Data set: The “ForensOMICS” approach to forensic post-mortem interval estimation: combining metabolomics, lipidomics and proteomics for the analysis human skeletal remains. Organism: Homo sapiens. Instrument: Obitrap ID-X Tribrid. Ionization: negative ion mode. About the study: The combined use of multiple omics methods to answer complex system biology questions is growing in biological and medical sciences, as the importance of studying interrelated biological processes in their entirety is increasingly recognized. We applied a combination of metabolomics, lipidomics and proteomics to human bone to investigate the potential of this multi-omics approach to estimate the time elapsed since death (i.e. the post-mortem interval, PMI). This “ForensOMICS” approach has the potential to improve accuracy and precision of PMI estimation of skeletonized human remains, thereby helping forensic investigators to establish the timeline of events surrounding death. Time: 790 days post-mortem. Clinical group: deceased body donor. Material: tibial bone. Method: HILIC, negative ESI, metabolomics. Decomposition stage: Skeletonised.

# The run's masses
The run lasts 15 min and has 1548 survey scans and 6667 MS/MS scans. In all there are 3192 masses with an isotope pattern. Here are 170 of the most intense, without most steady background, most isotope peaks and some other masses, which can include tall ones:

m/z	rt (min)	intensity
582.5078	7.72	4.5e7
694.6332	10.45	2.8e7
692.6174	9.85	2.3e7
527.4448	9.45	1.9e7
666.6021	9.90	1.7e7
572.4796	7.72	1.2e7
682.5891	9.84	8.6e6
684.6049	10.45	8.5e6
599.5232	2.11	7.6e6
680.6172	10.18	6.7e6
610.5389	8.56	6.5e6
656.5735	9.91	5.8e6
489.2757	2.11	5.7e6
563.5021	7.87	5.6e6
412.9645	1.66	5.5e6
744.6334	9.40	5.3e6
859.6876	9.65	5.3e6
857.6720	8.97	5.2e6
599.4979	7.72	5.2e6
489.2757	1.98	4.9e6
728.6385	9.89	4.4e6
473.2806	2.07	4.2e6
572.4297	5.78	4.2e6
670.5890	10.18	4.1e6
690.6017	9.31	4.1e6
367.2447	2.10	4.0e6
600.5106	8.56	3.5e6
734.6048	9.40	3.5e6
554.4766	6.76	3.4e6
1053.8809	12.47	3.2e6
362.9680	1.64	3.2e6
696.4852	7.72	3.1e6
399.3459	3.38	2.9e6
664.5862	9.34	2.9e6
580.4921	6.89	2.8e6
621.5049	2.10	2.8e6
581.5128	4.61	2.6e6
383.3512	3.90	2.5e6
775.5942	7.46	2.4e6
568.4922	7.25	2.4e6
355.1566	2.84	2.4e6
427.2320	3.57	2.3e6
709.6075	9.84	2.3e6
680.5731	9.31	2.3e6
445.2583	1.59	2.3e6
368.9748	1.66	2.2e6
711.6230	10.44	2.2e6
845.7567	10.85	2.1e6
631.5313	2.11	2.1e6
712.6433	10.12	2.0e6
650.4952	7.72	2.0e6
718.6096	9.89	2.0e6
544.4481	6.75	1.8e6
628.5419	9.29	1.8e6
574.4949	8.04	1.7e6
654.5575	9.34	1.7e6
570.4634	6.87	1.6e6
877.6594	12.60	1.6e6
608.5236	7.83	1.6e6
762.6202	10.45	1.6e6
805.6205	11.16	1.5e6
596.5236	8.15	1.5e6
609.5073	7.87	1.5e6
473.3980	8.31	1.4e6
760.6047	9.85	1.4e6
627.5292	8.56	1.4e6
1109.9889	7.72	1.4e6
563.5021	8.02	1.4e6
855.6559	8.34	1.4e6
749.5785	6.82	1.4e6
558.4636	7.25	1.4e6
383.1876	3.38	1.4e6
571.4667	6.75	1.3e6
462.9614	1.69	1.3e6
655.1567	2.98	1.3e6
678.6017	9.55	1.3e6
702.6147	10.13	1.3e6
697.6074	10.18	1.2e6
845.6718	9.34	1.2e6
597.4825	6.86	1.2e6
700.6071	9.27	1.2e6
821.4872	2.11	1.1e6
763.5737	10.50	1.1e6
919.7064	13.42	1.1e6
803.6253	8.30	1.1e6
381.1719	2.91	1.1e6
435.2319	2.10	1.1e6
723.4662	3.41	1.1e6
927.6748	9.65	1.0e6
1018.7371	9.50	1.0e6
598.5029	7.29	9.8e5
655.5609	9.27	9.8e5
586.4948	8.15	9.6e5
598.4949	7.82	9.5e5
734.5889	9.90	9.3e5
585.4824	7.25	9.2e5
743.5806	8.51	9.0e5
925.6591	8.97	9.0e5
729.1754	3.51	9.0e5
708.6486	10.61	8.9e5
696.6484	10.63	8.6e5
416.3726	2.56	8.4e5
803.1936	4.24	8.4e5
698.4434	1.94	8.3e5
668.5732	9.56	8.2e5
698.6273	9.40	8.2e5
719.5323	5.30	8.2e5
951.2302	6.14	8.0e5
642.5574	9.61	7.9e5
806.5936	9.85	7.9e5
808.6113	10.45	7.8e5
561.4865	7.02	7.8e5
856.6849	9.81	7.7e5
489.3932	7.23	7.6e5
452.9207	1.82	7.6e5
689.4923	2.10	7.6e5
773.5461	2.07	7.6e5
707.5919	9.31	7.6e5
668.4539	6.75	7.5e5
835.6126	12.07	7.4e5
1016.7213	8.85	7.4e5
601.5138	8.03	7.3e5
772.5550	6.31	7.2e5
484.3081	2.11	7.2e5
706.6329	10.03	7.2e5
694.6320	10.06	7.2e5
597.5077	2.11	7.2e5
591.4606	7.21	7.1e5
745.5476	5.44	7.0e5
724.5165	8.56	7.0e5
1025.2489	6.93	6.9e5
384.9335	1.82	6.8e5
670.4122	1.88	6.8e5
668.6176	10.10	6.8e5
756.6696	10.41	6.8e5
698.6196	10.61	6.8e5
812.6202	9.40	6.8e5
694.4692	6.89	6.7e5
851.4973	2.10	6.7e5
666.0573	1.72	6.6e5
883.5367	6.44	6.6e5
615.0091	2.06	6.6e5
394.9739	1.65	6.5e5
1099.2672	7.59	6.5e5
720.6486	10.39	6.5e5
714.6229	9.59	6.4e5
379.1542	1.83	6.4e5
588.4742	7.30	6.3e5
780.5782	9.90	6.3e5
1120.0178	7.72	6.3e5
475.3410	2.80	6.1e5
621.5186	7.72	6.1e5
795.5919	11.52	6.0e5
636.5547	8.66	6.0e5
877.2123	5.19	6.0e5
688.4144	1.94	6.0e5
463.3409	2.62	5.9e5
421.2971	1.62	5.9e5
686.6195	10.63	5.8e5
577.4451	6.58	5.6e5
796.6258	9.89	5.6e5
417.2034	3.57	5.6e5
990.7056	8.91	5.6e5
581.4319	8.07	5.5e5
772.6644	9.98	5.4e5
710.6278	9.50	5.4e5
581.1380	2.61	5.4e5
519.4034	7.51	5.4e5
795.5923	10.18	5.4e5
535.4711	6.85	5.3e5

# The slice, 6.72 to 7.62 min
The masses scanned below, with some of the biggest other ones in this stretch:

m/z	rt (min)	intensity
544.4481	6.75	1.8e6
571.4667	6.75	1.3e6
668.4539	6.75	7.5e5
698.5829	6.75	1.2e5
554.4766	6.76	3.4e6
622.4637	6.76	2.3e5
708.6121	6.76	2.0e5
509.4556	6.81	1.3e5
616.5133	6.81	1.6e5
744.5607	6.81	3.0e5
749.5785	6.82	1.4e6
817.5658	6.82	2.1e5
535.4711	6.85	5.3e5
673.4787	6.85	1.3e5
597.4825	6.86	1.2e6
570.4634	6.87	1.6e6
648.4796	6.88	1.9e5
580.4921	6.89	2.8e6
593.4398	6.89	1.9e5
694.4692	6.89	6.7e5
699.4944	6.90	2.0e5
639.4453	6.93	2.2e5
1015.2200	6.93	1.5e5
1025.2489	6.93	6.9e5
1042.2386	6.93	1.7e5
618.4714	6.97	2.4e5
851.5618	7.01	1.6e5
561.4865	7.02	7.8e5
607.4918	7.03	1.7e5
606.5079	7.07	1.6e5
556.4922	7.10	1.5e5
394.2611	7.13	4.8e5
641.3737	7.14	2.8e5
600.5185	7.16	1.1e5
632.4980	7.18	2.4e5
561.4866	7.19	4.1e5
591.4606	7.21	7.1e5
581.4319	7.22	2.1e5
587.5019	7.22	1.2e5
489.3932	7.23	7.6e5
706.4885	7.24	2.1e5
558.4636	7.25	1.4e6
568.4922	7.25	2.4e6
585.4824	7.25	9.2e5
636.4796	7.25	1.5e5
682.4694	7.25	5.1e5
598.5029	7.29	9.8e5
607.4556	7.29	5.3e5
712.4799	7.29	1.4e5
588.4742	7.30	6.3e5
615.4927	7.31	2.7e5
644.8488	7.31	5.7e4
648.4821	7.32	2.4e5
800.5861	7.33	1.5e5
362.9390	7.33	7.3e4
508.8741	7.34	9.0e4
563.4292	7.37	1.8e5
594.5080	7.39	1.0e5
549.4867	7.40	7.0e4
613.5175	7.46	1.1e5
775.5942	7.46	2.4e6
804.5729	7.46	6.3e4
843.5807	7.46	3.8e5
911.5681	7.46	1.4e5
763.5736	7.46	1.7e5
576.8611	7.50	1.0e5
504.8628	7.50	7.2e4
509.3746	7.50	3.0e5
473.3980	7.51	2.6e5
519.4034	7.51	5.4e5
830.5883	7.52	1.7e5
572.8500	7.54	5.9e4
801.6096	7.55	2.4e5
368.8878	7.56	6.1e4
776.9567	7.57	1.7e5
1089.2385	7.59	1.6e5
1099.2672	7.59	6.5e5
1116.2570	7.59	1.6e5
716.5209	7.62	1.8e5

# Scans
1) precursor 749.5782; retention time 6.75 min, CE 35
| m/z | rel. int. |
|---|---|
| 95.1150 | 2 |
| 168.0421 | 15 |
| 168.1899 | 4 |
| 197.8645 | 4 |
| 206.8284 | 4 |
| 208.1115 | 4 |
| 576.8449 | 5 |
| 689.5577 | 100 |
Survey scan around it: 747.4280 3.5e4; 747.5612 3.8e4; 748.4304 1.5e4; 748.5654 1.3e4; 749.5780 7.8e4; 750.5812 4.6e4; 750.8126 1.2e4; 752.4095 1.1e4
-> Fragments are those of a sphingomyelin. Mass fits SM 34:0;O2, C39H81N2O6P, as [M+HCOO]-.

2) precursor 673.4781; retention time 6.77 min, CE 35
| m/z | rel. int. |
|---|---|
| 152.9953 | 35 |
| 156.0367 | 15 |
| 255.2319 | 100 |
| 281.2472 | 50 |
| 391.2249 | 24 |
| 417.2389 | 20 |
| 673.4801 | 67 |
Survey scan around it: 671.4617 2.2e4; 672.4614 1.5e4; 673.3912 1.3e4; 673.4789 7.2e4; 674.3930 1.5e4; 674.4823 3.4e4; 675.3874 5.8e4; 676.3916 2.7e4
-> Fragments are those of a phosphatidic acid. Mass fits PA 16:0_18:1, C37H71O8P, as [M-H]-. Double-bond positions are not determined.

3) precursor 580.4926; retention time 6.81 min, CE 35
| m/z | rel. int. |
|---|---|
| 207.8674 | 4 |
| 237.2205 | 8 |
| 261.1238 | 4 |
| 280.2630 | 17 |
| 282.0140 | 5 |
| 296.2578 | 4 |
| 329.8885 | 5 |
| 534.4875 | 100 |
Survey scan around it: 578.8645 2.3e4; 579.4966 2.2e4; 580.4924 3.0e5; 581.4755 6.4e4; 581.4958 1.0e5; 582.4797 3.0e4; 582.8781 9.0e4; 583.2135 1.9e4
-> Ion formula C35H66NO5-; adduct and structure open. Class: Fatty Acyls.

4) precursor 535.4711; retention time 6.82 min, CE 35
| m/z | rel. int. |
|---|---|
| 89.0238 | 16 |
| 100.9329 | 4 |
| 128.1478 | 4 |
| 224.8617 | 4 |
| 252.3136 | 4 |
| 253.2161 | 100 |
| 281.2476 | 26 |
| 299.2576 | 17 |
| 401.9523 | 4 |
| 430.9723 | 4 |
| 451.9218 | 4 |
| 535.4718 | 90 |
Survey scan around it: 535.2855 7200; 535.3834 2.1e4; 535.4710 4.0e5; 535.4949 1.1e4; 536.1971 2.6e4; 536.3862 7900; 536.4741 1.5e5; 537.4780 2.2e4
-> Ion formula C34H63O4-; adduct and structure open. Class: Fatty Acyls.

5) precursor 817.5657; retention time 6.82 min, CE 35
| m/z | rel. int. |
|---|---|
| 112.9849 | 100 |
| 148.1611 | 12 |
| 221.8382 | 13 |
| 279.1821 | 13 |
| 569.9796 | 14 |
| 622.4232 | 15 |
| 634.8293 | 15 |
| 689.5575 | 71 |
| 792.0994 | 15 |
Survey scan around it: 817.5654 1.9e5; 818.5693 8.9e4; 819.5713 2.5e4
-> Comes out with scan 1, and the two masses fit one molecule, C39H81N2O6P, as [M+HCOO]- there and [M+HCOO+HCOONa]- here. The ion is then C41H83N2NaO10P-.

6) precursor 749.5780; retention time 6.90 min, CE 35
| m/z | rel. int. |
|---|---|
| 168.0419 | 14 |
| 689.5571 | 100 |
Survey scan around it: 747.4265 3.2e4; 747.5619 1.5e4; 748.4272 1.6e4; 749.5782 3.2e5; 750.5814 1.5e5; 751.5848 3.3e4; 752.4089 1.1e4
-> Ion formula C40H82N2O8P-; adduct and structure open.

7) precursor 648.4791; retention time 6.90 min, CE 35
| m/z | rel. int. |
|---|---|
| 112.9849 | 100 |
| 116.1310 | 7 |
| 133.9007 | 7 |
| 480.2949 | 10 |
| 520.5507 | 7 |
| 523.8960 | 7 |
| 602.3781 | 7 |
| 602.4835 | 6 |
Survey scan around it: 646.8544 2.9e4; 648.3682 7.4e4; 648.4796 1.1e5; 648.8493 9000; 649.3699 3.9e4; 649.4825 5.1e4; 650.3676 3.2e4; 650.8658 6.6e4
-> Comes out with scan 3, and the two masses fit one molecule, C34H65NO3, as [M+HCOO]- there and [M+HCOO+HCOONa]- here. The ion is then C36H67NNaO7-.

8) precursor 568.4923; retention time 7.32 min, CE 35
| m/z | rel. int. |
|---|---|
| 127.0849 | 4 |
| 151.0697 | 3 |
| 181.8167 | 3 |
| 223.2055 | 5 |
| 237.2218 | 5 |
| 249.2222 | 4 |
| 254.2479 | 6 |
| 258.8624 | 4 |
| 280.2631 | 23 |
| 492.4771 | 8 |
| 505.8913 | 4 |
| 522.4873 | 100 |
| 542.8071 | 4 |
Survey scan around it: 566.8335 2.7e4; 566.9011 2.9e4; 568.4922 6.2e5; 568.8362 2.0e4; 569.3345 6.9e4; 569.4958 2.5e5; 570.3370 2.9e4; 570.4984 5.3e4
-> Ion formula C34H66NO5-; adduct and structure open. Class: Sphingolipids.

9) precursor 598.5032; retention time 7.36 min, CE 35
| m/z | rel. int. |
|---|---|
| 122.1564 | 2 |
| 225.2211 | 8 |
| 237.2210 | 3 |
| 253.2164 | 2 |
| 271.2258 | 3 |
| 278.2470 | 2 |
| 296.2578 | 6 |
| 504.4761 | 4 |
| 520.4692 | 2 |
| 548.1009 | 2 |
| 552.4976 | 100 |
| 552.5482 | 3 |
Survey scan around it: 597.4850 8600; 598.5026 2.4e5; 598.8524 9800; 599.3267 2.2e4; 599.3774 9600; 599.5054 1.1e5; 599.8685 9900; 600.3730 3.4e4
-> Ion formula C35H68NO6-; adduct and structure open. Class: Sphingolipids.

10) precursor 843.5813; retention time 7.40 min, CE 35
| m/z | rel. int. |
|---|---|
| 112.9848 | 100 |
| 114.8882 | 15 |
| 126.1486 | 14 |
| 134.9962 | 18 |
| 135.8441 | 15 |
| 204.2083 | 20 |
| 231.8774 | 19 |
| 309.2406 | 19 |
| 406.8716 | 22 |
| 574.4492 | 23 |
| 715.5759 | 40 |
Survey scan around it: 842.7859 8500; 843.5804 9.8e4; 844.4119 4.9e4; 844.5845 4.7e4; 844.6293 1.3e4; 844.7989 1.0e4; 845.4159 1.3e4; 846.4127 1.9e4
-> Ion formula C43H85N2NaO10P-; adduct and structure open. This ion alone may not settle the call.

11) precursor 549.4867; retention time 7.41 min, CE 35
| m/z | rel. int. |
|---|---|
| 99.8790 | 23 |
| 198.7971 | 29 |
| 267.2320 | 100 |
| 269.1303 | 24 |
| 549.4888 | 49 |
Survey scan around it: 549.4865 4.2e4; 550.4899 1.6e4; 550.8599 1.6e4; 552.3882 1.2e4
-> Likely formula C35H66O4 ([M-H]-, ion C35H65O4-). Class: Fatty Acyls.
Chance of each structure for C35H66O4 [M-H]-:
  0.18 3-[(Z)-heptadec-10-enoyl]oxyoctadecanoic acid, CCCCCCC=CCCCCCCCCC(=O)OC(CCCCCCCCCCCCCCC)CC(=O)O
  0.09 10-[(Z)-heptadec-10-enoyl]oxyoctadecanoic acid, CCCCCCC=CCCCCCCCCC(=O)OC(CCCCCCCC)CCCCCCCCC(=O)O
  0.08 12-[(Z)-heptadec-9-enoyl]oxyoctadecanoic acid, CCCCCCCC=CCCCCCCCC(=O)OC(CCCCCC)CCCCCCCCCCC(=O)O
  0.07 11-[(Z)-heptadec-10-enoyl]oxyoctadecanoic acid, CCCCCCC=CCCCCCCCCC(=O)OC(CCCCCCC)CCCCCCCCCC(=O)O
  0.07 12-[(Z)-heptadec-10-enoyl]oxyoctadecanoic acid, CCCCCCC=CCCCCCCCCC(=O)OC(CCCCCC)CCCCCCCCCCC(=O)O
  0.51 not listed

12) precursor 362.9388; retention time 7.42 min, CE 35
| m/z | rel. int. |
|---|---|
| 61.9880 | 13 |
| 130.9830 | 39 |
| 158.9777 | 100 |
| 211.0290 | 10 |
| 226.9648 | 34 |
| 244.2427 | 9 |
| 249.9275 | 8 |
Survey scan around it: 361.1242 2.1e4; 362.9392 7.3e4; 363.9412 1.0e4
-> Likely inorganic or metal-containing ion.

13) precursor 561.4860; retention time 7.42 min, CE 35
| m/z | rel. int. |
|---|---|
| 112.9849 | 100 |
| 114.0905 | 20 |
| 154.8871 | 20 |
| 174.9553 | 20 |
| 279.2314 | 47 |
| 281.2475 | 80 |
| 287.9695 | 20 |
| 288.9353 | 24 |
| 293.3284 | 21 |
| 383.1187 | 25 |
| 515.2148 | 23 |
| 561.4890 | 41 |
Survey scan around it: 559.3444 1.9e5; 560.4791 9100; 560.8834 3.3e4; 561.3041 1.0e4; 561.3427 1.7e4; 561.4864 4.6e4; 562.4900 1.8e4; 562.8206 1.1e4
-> Tentative composition C36H65O4-. Some main peaks are unassigned, so the spectrum may be mixed. The spectrum may be mixed.

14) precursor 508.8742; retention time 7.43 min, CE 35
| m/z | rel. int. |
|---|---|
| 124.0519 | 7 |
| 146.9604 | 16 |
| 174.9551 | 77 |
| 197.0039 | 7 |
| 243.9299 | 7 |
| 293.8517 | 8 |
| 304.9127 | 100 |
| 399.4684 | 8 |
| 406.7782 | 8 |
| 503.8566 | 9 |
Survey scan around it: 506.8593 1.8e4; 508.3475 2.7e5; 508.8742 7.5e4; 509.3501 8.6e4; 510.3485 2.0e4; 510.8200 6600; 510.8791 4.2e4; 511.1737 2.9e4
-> Likely inorganic or metal-containing ion. The spectrum may be mixed.

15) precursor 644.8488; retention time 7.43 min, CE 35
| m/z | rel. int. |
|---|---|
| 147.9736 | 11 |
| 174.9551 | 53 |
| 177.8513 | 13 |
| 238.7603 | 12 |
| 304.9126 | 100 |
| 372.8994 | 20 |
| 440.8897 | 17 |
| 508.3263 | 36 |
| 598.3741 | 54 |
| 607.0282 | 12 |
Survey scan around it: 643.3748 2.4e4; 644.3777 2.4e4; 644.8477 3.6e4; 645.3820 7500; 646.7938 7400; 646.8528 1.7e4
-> Likely inorganic or metal-containing ion.

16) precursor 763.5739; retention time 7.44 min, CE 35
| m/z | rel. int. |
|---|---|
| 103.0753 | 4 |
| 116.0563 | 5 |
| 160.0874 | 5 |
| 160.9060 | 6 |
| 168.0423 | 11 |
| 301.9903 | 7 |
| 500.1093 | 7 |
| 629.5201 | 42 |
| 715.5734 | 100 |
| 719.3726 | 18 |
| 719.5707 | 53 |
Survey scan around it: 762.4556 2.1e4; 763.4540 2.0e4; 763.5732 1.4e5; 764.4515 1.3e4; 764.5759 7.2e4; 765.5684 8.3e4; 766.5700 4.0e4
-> Tentative composition C45H79O9-. This ion alone may not settle the call.

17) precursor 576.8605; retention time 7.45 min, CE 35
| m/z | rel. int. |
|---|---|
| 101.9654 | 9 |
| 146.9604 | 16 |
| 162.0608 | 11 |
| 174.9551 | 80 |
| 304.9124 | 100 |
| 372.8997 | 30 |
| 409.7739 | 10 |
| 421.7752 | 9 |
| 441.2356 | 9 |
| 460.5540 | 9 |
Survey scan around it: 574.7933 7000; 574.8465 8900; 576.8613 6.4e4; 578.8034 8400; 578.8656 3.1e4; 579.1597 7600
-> Likely inorganic or metal-containing ion.

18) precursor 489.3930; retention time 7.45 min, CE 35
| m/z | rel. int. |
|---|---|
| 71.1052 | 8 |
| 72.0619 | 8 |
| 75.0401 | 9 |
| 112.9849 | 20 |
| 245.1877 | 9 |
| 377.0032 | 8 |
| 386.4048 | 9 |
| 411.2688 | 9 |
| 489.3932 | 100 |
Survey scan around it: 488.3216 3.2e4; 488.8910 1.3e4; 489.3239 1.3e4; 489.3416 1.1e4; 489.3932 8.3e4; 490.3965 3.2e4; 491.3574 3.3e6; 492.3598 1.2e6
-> Tentative composition C31H53O4-. A better scan would help confirm this.

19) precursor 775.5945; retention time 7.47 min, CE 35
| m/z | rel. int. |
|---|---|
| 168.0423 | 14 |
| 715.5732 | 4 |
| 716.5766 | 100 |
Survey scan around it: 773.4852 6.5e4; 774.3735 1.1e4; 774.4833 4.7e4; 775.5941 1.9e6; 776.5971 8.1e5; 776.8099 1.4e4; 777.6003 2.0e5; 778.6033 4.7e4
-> Tentative composition C42H84N2O8P-.

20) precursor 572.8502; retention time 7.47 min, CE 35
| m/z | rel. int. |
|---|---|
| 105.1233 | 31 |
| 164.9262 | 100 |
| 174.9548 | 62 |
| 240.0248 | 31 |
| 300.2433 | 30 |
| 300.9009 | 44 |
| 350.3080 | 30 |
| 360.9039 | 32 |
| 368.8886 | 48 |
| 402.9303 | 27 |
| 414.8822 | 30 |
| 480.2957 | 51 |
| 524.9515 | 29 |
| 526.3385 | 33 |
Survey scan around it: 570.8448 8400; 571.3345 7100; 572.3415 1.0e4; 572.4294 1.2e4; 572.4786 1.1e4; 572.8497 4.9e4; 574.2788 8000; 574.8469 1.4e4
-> Likely inorganic or metal-containing ion. A better scan would help confirm this.

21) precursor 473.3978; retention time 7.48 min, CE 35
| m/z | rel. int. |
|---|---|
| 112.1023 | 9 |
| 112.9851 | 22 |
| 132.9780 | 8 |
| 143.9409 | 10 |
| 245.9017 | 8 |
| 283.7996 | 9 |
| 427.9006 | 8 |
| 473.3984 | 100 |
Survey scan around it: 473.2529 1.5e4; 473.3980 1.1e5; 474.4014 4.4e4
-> Tentative composition C31H53O3-. This ion alone may not settle the call.

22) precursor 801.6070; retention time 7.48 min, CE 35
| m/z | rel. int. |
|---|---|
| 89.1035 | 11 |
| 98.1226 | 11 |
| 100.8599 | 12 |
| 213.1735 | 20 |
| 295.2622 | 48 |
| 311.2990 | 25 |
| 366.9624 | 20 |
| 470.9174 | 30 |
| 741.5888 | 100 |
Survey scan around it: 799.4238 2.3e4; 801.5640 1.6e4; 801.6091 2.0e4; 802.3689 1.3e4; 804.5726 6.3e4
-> Precursor loses C2H4O2 to 741.5888. Tentative composition C44H86N2O8P-. A better scan would help confirm this.

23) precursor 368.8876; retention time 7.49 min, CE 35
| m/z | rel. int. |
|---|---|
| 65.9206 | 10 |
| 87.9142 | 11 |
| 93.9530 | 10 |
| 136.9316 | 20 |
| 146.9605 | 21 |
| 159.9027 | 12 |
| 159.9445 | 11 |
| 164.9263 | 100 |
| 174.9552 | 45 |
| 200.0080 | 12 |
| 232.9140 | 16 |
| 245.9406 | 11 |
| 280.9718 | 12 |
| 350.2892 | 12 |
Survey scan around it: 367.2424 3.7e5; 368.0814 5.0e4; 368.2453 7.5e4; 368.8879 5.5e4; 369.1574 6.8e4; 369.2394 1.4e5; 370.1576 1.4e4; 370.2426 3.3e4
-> Likely inorganic or metal-containing ion. The spectrum may be mixed.

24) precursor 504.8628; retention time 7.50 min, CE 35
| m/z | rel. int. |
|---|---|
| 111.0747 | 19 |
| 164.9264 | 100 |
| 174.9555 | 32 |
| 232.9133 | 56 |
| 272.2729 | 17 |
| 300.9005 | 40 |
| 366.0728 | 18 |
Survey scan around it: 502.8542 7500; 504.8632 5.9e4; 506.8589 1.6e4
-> Likely inorganic or metal-containing ion.

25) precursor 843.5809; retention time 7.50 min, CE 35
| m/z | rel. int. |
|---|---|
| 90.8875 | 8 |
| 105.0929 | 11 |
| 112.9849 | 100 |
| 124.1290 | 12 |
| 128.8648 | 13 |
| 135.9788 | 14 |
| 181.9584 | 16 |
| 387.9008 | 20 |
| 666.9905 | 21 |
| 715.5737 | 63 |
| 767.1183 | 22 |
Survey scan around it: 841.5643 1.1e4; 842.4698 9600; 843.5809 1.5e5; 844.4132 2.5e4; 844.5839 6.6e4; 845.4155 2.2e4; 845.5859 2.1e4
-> Ion formula C43H85N2NaO10P-; adduct and structure open. This ion alone may not settle the call.

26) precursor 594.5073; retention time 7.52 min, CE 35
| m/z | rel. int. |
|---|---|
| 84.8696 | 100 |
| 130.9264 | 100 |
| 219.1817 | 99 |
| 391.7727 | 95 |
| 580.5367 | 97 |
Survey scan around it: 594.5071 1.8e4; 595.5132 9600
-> Likely inorganic or metal-containing ion.

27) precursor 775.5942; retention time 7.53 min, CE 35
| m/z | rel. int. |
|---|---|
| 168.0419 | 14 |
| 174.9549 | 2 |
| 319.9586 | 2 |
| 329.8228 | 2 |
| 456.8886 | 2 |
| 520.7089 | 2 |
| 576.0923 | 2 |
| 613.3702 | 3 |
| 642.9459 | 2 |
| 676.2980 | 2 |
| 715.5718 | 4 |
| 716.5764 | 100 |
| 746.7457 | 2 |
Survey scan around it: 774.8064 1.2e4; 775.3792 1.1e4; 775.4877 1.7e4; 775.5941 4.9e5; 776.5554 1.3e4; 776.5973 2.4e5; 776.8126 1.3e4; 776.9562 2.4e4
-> Tentative composition C42H84N2O8P-.

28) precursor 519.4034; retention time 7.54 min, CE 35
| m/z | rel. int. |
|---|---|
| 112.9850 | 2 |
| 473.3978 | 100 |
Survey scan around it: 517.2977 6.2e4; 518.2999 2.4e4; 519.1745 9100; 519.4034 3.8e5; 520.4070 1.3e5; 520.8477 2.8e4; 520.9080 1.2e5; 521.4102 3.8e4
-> Comes out with scan 21, and together they fit one molecule, C31H54O3, as [M-H]- there and [M+HCOO]- here. So this ion is probably C32H55O5-.

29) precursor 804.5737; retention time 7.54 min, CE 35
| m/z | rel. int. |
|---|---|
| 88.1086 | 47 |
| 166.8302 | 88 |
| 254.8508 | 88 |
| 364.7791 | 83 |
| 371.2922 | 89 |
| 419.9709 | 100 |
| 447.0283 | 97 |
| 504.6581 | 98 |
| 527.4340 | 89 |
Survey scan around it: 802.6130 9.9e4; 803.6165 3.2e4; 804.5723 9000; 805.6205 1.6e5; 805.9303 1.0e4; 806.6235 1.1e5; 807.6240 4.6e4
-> Tentative composition C43H83NO10P-. A better scan would help confirm this. Some main peaks are unassigned, so the spectrum may be mixed.

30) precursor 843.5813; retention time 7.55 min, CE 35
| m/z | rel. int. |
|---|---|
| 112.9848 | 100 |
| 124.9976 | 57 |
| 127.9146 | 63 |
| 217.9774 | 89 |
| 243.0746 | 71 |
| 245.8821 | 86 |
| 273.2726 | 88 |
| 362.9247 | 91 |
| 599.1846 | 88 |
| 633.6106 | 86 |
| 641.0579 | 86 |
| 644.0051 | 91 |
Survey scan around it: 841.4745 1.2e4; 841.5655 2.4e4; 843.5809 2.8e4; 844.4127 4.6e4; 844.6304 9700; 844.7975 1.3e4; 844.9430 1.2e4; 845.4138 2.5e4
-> Ion formula C43H85N2NaO10P-; adduct and structure open. This ion alone may not settle the call. Some main peaks are unassigned, so the spectrum may be mixed.

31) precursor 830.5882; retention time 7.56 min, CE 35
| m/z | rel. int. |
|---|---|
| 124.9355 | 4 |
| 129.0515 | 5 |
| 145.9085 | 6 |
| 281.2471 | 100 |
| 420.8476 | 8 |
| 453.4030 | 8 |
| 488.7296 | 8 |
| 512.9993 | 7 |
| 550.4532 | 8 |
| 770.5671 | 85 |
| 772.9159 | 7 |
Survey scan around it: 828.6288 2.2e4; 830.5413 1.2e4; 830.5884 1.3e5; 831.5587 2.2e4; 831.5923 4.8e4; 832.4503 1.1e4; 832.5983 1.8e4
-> The fragments point to phosphatidylcholine: PC 18:1_18:1, C44H84NO8P, [M+HCOO]-.

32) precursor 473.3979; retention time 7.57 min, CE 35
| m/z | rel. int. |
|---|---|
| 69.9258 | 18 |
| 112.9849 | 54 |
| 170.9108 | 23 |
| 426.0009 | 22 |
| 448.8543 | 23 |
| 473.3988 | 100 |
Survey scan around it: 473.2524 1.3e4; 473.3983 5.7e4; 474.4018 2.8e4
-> Tentative composition C31H53O3-. This ion alone may not settle the call. Some main peaks are unassigned, so the spectrum may be mixed.

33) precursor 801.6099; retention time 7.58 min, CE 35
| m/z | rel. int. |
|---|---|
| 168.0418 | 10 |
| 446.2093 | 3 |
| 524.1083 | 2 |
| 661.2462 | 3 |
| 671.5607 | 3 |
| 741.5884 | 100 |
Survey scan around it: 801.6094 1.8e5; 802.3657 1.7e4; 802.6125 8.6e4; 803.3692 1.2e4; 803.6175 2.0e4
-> SM 38:2;O2, C43H85N2O6P, [M+HCOO]-; sphingomyelin by its class-specific fragments.

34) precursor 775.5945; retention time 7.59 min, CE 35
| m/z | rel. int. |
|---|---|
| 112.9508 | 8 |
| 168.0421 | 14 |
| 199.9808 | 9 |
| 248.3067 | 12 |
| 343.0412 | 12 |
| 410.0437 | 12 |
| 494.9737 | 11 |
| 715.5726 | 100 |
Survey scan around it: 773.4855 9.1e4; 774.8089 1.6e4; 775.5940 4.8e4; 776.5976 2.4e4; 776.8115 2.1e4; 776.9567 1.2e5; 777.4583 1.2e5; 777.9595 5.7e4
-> sphingomyelin; SM 36:1;O2; C41H83N2O6P; [M+HCOO]-.

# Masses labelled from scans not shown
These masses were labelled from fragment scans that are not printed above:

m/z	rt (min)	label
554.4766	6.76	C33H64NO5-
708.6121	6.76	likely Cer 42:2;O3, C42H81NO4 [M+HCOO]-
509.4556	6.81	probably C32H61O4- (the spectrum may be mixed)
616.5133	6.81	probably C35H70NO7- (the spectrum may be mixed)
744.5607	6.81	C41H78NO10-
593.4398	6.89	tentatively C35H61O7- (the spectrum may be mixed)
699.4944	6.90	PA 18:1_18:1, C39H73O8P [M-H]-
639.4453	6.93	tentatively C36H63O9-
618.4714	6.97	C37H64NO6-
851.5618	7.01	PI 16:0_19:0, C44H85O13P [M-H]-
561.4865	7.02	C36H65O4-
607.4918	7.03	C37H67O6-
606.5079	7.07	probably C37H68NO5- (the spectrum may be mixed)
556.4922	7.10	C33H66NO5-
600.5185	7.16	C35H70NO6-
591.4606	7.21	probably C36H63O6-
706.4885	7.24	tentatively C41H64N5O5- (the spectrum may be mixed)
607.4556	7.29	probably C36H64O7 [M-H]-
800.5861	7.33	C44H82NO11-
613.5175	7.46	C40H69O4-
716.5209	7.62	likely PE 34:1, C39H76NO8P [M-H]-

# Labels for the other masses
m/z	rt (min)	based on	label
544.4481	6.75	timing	probably [M+Cl]- of the molecule that gives 554.4766 (C32H63NO3)
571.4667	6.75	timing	probably [M+NO3]- of the molecule that gives 554.4766 (C32H63NO3)
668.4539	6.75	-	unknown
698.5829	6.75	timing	probably [M+Cl]- of the molecule that gives 708.6121 (likely Cer 42:2;O3)
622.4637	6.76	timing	probably [M+HCOO+HCOONa]- of the molecule that gives 554.4766 (C32H63NO3)
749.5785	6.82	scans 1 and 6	SM 34:0;O2, C39H81N2O6P [M+HCOO]-
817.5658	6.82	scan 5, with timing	probably [M+HCOO+HCOONa]- of the molecule that gives 749.5785 (SM 34:0;O2)
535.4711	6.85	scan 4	C34H63O4-
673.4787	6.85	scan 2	PA 16:0_18:1, C37H71O8P [M-H]-
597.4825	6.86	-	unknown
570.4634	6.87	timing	probably [M+Cl]- of the molecule that gives 580.4921 (C34H65NO3)
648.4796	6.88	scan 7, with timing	probably [M+HCOO+HCOONa]- of the molecule that gives 580.4921 (C34H65NO3)
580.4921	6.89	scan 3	C35H66NO5-, which with 570.4634 and 648.4796 fits [M+HCOO]- of C34H65NO3
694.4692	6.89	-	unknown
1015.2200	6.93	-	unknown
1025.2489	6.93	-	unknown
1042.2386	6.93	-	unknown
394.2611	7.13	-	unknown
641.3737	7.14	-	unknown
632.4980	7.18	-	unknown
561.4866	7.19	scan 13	tentatively C36H65O4- (the spectrum may be mixed)
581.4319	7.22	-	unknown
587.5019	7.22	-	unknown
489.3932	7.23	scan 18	tentatively C31H53O4-
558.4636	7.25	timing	probably [M+Cl]- of the molecule that gives 568.4922 (C33H65NO3)
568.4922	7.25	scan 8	C34H66NO5-, which with 558.4636, 585.4824 and 636.4796 fits [M+HCOO]- of C33H65NO3
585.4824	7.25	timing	probably [M+NO3]- of the molecule that gives 568.4922 (C33H65NO3)
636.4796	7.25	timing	probably [M+HCOO+HCOONa]- of the molecule that gives 568.4922 (C33H65NO3)
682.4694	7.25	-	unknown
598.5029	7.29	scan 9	C35H68NO6-, which with 588.4742 and 615.4927 fits [M+HCOO]- of C34H67NO4
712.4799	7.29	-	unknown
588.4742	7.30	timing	probably [M+Cl]- of the molecule that gives 598.5029 (C34H67NO4)
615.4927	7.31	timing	probably [M+NO3]- of the molecule that gives 598.5029 (C34H67NO4)
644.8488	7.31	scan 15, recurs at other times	probably an inorganic or metal-containing ion (perhaps background, or a peak's tail)
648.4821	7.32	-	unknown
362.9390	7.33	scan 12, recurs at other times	probably an inorganic or metal-containing ion (perhaps background, or a peak's tail)
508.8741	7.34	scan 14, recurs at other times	probably an inorganic or metal-containing ion (perhaps background, or a peak's tail)
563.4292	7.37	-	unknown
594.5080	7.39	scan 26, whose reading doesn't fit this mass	unknown
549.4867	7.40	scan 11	probably C35H66O4 [M-H]-
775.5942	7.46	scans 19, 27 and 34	SM 36:1;O2, C41H83N2O6P [M+HCOO]-
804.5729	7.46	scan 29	tentatively C43H83NO10P- (the spectrum may be mixed)
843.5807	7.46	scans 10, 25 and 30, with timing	probably [M+HCOO+HCOONa]- of the molecule that gives 775.5942 (SM 36:1;O2)
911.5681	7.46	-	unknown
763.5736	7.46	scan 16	tentatively C45H79O9-
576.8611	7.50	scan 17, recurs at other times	probably an inorganic or metal-containing ion (perhaps background, or a peak's tail)
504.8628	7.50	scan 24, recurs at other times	probably an inorganic or metal-containing ion (perhaps background, or a peak's tail)
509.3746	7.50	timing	probably [M+Cl]- of the molecule that gives 519.4034 (tentatively C31H54O3)
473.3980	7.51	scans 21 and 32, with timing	probably [M-H]- of the molecule that gives 519.4034 (tentatively C31H54O3)
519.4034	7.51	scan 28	tentatively C32H55O5-, which with 473.3980 and 509.3746 fits [M+HCOO]- of C31H54O3
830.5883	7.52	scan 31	PC 18:1_18:1, C44H84NO8P [M+HCOO]-
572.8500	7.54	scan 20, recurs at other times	probably an inorganic or metal-containing ion (perhaps background, or a peak's tail)
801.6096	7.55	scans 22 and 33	SM 38:2;O2, C43H85N2O6P [M+HCOO]-
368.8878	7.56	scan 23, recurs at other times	probably an inorganic or metal-containing ion (perhaps background, or a peak's tail)
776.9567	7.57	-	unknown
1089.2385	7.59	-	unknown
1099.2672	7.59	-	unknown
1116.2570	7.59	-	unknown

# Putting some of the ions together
- At 6.76 min, 2 masses probably come from one molecule, likely Cer 42:2;O3 (C42H81NO4): 708.6121 [M+HCOO]- and 698.5829 [M+Cl]-.
- At 6.76 min, 4 masses probably come from one molecule, C32H63NO3: 554.4766 [M+HCOO]-, 544.4481 [M+Cl]-, 571.4667 [M+NO3]- and 622.4637 [M+HCOO+HCOONa]-.
- At 6.82 min, 2 masses probably come from one molecule, SM 34:0;O2 (C39H81N2O6P): 749.5785 [M+HCOO]- and 817.5658 [M+HCOO+HCOONa]-.
- At 6.89 min, 3 masses probably come from one molecule, C34H65NO3: 580.4921 [M+HCOO]-, 570.4634 [M+Cl]- and 648.4796 [M+HCOO+HCOONa]-.
- At 7.25 min, 4 masses probably come from one molecule, C33H65NO3: 568.4922 [M+HCOO]-, 558.4636 [M+Cl]-, 585.4824 [M+NO3]- and 636.4796 [M+HCOO+HCOONa]-.
- At 7.29 min, 3 masses probably come from one molecule, C34H67NO4: 598.5029 [M+HCOO]-, 588.4742 [M+Cl]- and 615.4927 [M+NO3]-.
- At 7.46 min, 2 masses probably come from one molecule, SM 36:1;O2 (C41H83N2O6P): 775.5942 [M+HCOO]- and 843.5807 [M+HCOO+HCOONa]-.
- At 7.51 min, 3 masses probably come from one molecule, C31H54O3: 519.4034 [M+HCOO]-, 473.3980 [M-H]- and 509.3746 [M+Cl]-.